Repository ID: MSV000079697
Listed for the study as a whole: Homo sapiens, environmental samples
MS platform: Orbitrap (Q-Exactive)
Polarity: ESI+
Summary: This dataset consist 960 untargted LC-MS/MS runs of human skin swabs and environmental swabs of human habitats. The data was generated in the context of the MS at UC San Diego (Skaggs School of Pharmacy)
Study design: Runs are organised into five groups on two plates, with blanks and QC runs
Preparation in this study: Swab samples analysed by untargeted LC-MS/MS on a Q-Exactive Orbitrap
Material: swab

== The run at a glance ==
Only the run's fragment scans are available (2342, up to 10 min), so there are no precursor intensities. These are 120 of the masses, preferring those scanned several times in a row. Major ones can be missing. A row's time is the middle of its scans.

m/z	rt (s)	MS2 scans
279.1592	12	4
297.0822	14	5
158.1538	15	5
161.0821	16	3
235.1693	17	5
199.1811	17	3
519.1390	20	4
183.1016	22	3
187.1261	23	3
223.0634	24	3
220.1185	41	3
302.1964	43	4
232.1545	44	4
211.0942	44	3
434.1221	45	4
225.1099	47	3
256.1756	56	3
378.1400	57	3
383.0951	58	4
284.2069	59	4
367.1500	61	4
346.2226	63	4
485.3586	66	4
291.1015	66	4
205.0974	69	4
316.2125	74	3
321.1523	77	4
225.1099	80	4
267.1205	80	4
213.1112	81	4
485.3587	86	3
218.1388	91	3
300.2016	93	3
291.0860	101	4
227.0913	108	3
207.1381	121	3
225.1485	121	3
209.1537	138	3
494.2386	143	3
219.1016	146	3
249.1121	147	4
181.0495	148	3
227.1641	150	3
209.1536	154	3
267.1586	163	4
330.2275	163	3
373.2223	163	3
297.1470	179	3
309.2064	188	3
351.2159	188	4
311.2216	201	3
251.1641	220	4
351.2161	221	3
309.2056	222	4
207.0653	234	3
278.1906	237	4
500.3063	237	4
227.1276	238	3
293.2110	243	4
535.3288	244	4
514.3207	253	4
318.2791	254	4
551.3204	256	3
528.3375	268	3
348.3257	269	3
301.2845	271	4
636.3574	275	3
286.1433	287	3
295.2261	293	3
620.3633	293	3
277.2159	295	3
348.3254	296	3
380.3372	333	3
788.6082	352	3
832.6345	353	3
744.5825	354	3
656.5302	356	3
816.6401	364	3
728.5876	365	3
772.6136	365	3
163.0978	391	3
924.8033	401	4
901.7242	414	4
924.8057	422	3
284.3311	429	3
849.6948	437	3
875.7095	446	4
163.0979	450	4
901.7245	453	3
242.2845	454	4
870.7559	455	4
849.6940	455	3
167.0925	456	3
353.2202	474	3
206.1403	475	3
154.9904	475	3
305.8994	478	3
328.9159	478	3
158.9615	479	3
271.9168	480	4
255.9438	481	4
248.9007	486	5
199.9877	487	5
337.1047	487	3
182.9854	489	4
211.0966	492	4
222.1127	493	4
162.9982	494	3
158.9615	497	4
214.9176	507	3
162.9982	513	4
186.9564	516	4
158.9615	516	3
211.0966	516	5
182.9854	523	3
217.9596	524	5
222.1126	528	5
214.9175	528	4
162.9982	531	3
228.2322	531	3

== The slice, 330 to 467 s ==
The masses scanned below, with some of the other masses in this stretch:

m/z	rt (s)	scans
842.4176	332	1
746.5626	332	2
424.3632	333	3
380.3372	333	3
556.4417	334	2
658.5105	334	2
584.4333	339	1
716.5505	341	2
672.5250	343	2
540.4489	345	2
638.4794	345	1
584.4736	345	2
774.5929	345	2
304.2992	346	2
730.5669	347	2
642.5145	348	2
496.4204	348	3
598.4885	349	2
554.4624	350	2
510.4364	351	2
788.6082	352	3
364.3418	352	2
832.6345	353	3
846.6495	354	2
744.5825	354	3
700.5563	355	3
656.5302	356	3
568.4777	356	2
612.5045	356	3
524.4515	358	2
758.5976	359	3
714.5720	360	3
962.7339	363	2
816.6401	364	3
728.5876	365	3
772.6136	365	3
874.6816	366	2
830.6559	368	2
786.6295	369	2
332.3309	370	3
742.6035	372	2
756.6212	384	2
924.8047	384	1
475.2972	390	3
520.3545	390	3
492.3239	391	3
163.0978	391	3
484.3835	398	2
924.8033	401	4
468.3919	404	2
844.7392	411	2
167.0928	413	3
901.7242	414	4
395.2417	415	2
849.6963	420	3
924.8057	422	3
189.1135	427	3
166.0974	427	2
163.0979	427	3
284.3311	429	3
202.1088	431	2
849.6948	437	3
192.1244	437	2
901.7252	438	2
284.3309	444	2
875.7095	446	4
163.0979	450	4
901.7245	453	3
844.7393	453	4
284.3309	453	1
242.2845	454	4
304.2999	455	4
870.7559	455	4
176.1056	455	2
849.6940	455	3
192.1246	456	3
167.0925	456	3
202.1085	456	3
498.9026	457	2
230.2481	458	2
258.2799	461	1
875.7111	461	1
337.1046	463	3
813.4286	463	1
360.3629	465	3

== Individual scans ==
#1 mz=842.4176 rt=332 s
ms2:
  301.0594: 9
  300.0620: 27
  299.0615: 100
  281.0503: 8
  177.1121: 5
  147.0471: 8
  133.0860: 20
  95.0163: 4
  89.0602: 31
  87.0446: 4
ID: Reads as siloxane background ion. Confidence 0.95.

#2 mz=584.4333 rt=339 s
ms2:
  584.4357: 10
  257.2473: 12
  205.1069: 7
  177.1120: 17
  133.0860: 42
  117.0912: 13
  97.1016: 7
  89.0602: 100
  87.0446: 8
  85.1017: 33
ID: Ion C29H62NO10+, likely [M+NH4]+ of C29H58O10; structure open. Confidence 0.94.
Structure candidates for C29H58O10 [M+NH4]+, most likely first:
12% CCCCCCCCCCCCOCCOCCOCCOCCOCCOCCOCCOCCOC=O (in silico)
3% CCCCCCCCCCCCOCCOCCOCCOCCOCCOCCOCCOCCC(=O)O
85% not listed
Annotated peaks:
85.1017: C6H13+
87.0446: C4H7O2+
89.0602: C4H9O2+
97.1016: C7H13+
117.0912: C6H13O2+
177.1120: C8H17O4+
205.1069: C9H17O5+
257.2473: C16H33O2+
584.4357: C29H62NO10+ precursor

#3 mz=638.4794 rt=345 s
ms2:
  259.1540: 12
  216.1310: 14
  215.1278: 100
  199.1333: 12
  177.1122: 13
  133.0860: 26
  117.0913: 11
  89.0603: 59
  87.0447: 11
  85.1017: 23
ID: Tentative composition C33H68NO10+. Confidence 0.54.
Annotated peaks:
85.1017: C6H13+
87.0447: C4H7O2+
89.0603: C4H9O2+
117.0913: C6H13O2+
177.1122: C8H17O4+
199.1333: C11H19O3+
215.1278: C11H19O4+
259.1540: C13H23O5+

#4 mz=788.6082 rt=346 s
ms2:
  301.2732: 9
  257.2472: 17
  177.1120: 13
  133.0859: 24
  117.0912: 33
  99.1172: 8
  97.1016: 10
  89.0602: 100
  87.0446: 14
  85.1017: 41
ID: Ion C40H86NO13+, likely [M+NH4]+ of C40H82O13; structure open. Confidence 0.93. Class: Organooxygen compounds.
Annotated peaks:
85.1017: C6H13+
87.0446: C4H7O2+
89.0602: C4H9O2+
97.1016: C7H13+
99.1172: C7H15+
117.0912: C6H13O2+
177.1120: C8H17O4+
257.2472: C16H33O2+
301.2732: C18H37O3+

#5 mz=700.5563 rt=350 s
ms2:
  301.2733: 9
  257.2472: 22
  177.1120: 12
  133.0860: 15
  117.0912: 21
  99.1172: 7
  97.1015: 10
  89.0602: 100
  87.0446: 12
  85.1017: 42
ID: Ion C36H78NO11+, likely [M+NH4]+ of C36H74O11; structure open. Confidence 0.93. Class: Organooxygen compounds.
Structure candidates for C36H74O11 [M+NH4]+, most likely first:
50% CCCCCCCCCCCCCCCCOCCOCCOCCOCCOCCOCCOCCOCCOCCOCCO
50% not listed
Annotated peaks:
85.1017: C6H13+
87.0446: C4H7O2+
89.0602: C4H9O2+
97.1015: C7H13+
99.1172: C7H15+
117.0912: C6H13O2+
177.1120: C8H17O4+
257.2472: C16H33O2+
301.2733: C18H37O3+

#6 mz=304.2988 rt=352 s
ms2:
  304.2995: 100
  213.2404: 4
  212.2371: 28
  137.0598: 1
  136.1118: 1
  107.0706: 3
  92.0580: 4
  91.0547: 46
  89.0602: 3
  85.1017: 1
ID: [M]+ of C21H38N: Benzododecinium, CCCCCCCCCCCC[N+](C)(C)Cc1ccccc1, or an isomer much like it. Confidence 0.95. Class: Benzene and substituted derivatives.
Annotated peaks:
91.0547: C7H7+
212.2371: C14H30N+
304.2995: C21H38N+ precursor

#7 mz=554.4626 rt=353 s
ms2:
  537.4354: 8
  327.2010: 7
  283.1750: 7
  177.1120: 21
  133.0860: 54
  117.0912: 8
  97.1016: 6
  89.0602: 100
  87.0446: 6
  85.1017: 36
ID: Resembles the [M+NH4]+ spectrum of Polidocanol (CCCCCCCCCCCCOCCOCCOCCOCCOCCOCCOCCOCCOCCO, m/z 600.4681); the precursor differs by -CH2O2. Ion C29H64NO8+, neutral C29H60O8. Treat the relationship as a lead only.
Annotated peaks:
85.1017: C6H13+
87.0446: C4H7O2+
97.1016: C7H13+
117.0912: C6H13O2+
283.1750: C12H27O7+
327.2010: C14H31O8+
537.4354: C29H61O8+

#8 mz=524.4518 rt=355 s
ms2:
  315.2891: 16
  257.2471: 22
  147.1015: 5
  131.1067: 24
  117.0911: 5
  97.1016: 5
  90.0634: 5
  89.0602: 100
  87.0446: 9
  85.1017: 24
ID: Ion C28H62NO7+, likely [M+NH4]+ of C28H58O7; structure open. Confidence 0.98. Class: Organooxygen compounds.
Annotated peaks:
85.1017: C6H13+
87.0446: C4H7O2+
97.1016: C7H13+
117.0911: C6H13O2+
131.1067: C7H15O2+
147.1015: C7H15O3+
257.2471: C16H33O2+

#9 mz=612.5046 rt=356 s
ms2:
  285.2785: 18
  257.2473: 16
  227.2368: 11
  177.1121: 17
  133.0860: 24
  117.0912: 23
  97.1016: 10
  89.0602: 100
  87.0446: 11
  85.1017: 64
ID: Ion C32H70NO9+, likely [M+NH4]+ of C32H66O9; structure open. Confidence 0.99. Class: Organooxygen compounds.
Structure candidates for C32H66O9 [M+NH4]+, most likely first:
29% CCCCCCCCCCCCOCC(C)OCC(C)OCC(C)OCC(C)OCCOCCOCCOCCO
71% not listed
Annotated peaks:
85.1017: C6H13+
87.0446: C4H7O2+
97.1016: C7H13+
117.0912: C6H13O2+
227.2368: C15H31O+
257.2473: C16H33O2+
285.2785: C18H37O2+

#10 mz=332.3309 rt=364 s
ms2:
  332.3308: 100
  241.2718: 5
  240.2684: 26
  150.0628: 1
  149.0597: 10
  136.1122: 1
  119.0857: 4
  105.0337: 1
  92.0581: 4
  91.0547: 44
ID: Composition C23H42N+; not identified further. Confidence 1.00. Class: Benzene and substituted derivatives.
Annotated peaks:
91.0547: C7H7+
119.0857: C9H11+
240.2684: C16H34N+
332.3308: C23H42N+ precursor

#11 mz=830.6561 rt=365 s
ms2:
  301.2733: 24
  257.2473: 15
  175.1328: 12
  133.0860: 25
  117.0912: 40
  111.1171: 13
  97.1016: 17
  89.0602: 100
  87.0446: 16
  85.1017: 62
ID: Ion C43H92NO13+, likely [M+NH4]+ of C43H88O13; structure open. Confidence 0.92.
Annotated peaks:
85.1017: C6H13+
87.0446: C4H7O2+
89.0602: C4H9O2+
97.1016: C7H13+
111.1171: C8H15+
117.0912: C6H13O2+
175.1328: C9H19O3+
257.2473: C16H33O2+
301.2733: C18H37O3+

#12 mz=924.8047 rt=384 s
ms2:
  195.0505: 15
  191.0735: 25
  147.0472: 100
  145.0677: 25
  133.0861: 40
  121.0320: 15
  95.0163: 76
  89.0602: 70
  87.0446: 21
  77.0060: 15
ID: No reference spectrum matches. No confident formula. Fragments with one fitting formula: 89.0602 C4H9O2+, 87.0446 C4H7O2+.

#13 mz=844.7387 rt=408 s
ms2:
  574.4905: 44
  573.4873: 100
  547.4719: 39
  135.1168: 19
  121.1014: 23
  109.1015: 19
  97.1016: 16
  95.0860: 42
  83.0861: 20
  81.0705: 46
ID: triacylglycerol; TG 50:4; C53H94O6; [M+NH4]+.
Annotated peaks:
81.0705: C6H9+
83.0861: C6H11+
95.0860: C7H11+
97.1016: C7H13+
109.1015: C8H13+
121.1014: C9H13+
135.1168: C10H15+
547.4719: C35H63O4+
573.4873: C37H65O4+

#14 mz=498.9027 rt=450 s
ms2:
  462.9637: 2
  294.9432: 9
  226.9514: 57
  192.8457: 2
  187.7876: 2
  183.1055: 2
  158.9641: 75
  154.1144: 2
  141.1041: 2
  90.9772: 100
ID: Reads as salt cluster ion. Confidence 0.96.

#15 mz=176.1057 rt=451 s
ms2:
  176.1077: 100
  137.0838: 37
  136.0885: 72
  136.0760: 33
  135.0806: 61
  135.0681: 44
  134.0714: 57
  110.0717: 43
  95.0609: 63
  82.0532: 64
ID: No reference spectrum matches. No confident formula. Fragments with one fitting formula: 136.0760 C8H10NO+, 134.0714 C7H8N3+.

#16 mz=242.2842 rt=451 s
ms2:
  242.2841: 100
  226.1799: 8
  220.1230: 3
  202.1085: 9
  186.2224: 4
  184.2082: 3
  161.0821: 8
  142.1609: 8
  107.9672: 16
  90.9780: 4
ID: Composition C16H36N+; not identified further.

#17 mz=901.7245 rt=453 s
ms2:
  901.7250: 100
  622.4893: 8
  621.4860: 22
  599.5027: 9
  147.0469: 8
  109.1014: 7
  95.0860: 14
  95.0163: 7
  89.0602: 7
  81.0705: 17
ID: Tentative composition C57H98NaO6+.
Annotated peaks:
81.0705: C6H9+
95.0860: C7H11+
109.1014: C8H13+
901.7250: C57H98NaO6+ precursor

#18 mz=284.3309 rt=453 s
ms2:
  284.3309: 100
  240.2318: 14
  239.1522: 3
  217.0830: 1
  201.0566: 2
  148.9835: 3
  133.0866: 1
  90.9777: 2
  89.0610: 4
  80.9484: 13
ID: Composition C19H42N+; not identified further. This scan alone may not settle the call.

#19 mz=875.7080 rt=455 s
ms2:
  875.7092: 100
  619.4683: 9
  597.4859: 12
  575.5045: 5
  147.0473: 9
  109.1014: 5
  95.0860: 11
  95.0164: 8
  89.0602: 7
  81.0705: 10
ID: Tentative composition C55H96NaO6+.
Annotated peaks:
81.0705: C6H9+
95.0860: C7H11+
109.1014: C8H13+
619.4683: C39H64NaO4+
875.7092: C55H96NaO6+ precursor

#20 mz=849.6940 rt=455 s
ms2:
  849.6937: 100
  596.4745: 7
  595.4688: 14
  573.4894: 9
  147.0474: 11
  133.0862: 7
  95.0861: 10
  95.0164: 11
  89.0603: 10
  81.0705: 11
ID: Ion C53H94NaO6+, likely [M+Na]+ of C53H94O6; structure open.

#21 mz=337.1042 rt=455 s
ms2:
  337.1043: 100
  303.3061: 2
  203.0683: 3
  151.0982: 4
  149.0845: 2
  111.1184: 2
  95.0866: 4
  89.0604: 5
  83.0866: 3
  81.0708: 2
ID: Tentative composition C18H18NaO5+. This scan alone may not settle the call. Confidence 0.75.
Annotated peaks:
81.0708: C6H9+
83.0866: C6H11+
95.0866: C7H11+
203.0683: C10H12NaO3+
337.1043: C18H18NaO5+ precursor

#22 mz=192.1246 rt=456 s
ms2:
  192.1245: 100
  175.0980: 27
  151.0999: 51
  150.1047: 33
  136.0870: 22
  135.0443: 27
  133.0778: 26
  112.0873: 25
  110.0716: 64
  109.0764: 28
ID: Composition C9H14N5+; not identified further.

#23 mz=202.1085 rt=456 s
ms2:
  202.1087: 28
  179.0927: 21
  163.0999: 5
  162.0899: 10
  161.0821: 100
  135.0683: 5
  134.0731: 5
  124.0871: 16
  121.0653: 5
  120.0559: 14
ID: Tentative composition C10H12N5+. This scan alone may not settle the call. Confidence 0.84.
Annotated peaks:
120.0559: C6H6N3+
124.0871: C6H10N3+
161.0821: C8H9N4+
162.0899: C8H10N4+•
202.1087: C10H12N5+ precursor

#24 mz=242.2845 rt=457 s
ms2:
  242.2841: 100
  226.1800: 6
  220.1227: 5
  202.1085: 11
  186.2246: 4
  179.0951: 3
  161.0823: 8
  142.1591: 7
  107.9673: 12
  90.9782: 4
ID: Tentative composition C16H36N+.

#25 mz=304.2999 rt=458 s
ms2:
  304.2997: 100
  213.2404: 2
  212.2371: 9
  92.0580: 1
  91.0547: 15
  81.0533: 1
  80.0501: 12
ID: Tentatively Benzododecinium, CCCCCCCCCCCC[N+](C)(C)Cc1ccccc1 or a related isomer (C21H38N, [M]+). Confidence 0.68.
Annotated peaks:
80.0501: C5H6N+
91.0547: C7H7+
212.2371: C14H30N+
304.2997: C21H38N+ precursor

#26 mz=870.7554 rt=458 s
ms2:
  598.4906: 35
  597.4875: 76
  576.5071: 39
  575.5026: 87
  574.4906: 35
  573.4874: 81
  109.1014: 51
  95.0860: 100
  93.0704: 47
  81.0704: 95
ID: triacylglycerol; TG 52:5; C55H96O6; [M+NH4]+.
Annotated peaks:
81.0704: C6H9+
93.0704: C7H9+
95.0860: C7H11+
109.1014: C8H13+
573.4874: C37H65O4+
575.5026: C37H67O4+
597.4875: C39H65O4+

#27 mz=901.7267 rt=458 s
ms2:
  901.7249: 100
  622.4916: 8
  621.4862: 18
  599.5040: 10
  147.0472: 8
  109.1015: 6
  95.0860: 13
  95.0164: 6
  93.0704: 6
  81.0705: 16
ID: Tentative composition C57H98NaO6+.
Annotated peaks:
81.0705: C6H9+
93.0704: C7H9+
95.0860: C7H11+
109.1015: C8H13+
901.7249: C57H98NaO6+ precursor

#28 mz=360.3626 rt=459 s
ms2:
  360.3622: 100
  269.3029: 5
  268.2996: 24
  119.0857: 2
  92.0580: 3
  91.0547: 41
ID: [M]+ of C25H46N; probably Cetalkonium, CCCCCCCCCCCCCCCC[N+](C)(C)Cc1ccccc1 or a near isomer. Confidence 0.71. Class: Benzene and substituted derivatives.
Annotated peaks:
91.0547: C7H7+
119.0857: C9H11+
268.2996: C18H38N+
360.3622: C25H46N+ precursor

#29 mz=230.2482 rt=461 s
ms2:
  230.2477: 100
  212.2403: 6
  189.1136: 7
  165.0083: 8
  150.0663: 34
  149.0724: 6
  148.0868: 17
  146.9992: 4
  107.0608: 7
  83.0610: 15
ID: Tentative composition C14H32NO+. This scan alone may not settle the call.

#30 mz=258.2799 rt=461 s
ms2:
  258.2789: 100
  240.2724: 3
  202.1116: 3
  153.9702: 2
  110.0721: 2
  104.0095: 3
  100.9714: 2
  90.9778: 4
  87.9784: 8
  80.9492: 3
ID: Reads as inorganic or metal-containing ion. This scan alone may not settle the call. Confidence 0.72.

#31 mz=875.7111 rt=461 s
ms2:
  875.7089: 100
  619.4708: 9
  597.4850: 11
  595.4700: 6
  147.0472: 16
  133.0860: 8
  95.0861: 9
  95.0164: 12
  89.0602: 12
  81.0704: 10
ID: Tentative composition C55H96NaO6+. Confidence 0.56.
Annotated peaks:
81.0704: C6H9+
95.0861: C7H11+
597.4850: C37H66NaO4+
619.4708: C39H64NaO4+
875.7089: C55H96NaO6+ precursor

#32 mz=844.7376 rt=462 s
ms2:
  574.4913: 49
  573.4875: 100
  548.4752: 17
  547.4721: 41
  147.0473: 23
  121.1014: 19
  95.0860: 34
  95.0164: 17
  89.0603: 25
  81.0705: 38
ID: Lipid: TG 50:4 (C53H94O6, [M+NH4]+). Sum composition; the individual chains are not resolved.
Annotated peaks:
81.0705: C6H9+
95.0860: C7H11+
121.1014: C9H13+
547.4721: C35H63O4+
573.4875: C37H65O4+

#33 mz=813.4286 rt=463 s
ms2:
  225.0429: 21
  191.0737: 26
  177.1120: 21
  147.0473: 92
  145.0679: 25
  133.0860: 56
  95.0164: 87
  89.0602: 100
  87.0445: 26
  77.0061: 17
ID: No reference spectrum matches. No confident formula. Fragments with one fitting formula: 89.0602 C4H9O2+, 87.0445 C4H7O2+.

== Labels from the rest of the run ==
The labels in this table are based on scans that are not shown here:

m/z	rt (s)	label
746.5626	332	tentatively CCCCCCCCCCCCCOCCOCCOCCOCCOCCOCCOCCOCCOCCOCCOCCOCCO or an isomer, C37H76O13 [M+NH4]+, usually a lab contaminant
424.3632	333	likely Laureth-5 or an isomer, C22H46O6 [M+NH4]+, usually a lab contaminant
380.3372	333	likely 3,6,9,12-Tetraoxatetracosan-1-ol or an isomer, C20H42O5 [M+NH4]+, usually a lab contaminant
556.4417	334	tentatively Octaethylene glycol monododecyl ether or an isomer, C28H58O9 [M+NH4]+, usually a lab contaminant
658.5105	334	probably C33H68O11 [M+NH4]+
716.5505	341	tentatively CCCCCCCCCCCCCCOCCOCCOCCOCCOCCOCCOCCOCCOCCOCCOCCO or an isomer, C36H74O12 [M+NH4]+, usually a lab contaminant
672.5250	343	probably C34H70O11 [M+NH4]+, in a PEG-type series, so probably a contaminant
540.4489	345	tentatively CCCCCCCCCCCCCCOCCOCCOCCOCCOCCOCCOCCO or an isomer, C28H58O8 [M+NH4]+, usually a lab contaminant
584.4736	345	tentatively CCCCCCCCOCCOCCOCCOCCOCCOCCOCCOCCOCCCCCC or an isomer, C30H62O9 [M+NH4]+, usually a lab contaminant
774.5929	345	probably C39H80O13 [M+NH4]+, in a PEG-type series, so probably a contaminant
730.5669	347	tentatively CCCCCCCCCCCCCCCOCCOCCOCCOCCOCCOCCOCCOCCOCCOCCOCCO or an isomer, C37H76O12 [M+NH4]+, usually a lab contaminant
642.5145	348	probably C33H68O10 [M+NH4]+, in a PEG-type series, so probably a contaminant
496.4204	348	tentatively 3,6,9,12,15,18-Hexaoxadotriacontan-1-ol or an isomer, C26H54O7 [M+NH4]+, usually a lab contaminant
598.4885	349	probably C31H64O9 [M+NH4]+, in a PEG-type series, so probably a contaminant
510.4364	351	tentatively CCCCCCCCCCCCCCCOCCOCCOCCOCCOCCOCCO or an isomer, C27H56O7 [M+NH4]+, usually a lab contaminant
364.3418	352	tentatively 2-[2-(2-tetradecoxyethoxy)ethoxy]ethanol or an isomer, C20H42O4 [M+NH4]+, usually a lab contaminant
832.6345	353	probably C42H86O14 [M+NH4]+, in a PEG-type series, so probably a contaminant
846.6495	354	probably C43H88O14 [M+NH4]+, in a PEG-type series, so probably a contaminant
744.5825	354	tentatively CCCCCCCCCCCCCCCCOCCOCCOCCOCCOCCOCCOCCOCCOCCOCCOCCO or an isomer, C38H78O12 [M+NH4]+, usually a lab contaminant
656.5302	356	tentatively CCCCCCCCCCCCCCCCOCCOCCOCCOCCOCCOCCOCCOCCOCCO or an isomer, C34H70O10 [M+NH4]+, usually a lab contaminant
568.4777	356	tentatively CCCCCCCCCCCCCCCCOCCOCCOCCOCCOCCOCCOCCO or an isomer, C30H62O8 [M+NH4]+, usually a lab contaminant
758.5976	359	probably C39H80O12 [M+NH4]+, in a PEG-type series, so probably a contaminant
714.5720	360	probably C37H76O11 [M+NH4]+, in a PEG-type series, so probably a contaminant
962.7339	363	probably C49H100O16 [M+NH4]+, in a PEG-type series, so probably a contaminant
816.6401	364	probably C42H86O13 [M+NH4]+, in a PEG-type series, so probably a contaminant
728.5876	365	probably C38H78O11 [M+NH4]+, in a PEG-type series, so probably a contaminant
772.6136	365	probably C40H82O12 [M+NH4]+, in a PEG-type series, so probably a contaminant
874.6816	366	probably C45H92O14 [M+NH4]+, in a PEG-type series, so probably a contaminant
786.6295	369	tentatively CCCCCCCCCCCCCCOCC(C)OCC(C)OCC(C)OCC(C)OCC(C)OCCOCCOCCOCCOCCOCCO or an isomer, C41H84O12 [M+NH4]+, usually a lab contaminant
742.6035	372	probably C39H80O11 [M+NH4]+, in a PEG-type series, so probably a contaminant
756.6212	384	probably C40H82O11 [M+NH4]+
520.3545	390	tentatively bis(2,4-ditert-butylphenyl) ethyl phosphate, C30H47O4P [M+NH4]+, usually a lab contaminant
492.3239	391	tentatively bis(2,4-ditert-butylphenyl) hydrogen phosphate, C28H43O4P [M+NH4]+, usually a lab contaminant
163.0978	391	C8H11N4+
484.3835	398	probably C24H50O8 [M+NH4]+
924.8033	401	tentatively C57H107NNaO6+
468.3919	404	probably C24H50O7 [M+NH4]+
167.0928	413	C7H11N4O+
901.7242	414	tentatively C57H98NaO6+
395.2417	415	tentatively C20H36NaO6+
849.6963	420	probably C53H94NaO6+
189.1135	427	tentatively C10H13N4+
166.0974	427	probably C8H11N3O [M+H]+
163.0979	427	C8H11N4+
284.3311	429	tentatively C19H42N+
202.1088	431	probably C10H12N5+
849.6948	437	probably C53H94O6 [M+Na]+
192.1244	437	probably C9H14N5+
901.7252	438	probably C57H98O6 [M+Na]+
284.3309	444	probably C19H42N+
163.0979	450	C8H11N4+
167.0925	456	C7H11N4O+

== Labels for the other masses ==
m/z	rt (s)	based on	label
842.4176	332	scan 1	probably a siloxane background ion
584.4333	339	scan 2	probably C29H58O10 [M+NH4]+
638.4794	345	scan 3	tentatively C33H68NO10+
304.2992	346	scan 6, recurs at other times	Benzododecinium or an isomer, C21H38N [M]+, usually a lab contaminant (perhaps background, or a peak's tail)
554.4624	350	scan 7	probably C29H60O8 [M+NH4]+, in a PEG-type series, so probably a contaminant
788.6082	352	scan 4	probably C40H82O13 [M+NH4]+, in a PEG-type series, so probably a contaminant
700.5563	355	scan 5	probably C36H74O11 [M+NH4]+, in a PEG-type series, so probably a contaminant
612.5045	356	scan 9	probably C32H66O9 [M+NH4]+, in a PEG-type series, so probably a contaminant
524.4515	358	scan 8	probably C28H58O7 [M+NH4]+, in a PEG-type series, so probably a contaminant
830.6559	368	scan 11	probably C43H88O13 [M+NH4]+, in a PEG-type series, so probably a contaminant
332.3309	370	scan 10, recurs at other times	C23H42N+ (perhaps background, or a peak's tail)
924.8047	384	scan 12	no label
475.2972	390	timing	probably [M+H]+ of the molecule that gives 492.3239 (C28H43O4P), usually a lab contaminant
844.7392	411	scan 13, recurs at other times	TG 50:4, C53H94O6 [M+NH4]+ (perhaps background, or a peak's tail)
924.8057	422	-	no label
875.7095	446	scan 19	tentatively C55H96NaO6+
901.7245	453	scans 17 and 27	tentatively C57H98NaO6+
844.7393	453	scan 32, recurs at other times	TG 50:4, C53H94O6 [M+NH4]+ (perhaps background, or a peak's tail)
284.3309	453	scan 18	probably C19H42N+
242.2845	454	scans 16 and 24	probably C16H36N+
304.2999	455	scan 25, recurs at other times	tentatively Benzododecinium or an isomer, C21H38N [M]+, usually a lab contaminant (perhaps background, or a peak's tail)
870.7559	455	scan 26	TG 52:5, C55H96O6 [M+NH4]+
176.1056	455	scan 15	no label
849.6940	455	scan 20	probably C53H94O6 [M+Na]+
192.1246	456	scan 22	probably C9H14N5+
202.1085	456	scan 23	tentatively C10H12N5+
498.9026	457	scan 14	probably a salt cluster ion
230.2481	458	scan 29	tentatively C14H32NO+
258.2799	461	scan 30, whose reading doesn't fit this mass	no label
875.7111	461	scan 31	tentatively C55H96NaO6+
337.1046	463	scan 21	tentatively C18H18NaO5+
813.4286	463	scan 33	no label
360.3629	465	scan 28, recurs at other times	likely Cetalkonium or an isomer, C25H46N [M]+, usually a lab contaminant (perhaps background, or a peak's tail)

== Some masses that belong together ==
- At 391 s, 2 masses probably come from one molecule, tentatively bis(2,4-ditert-butylphenyl) hydrogen phosphate (C28H43O4P), usually a lab contaminant: 492.3239 [M+NH4]+ and 475.2972 [M+H]+.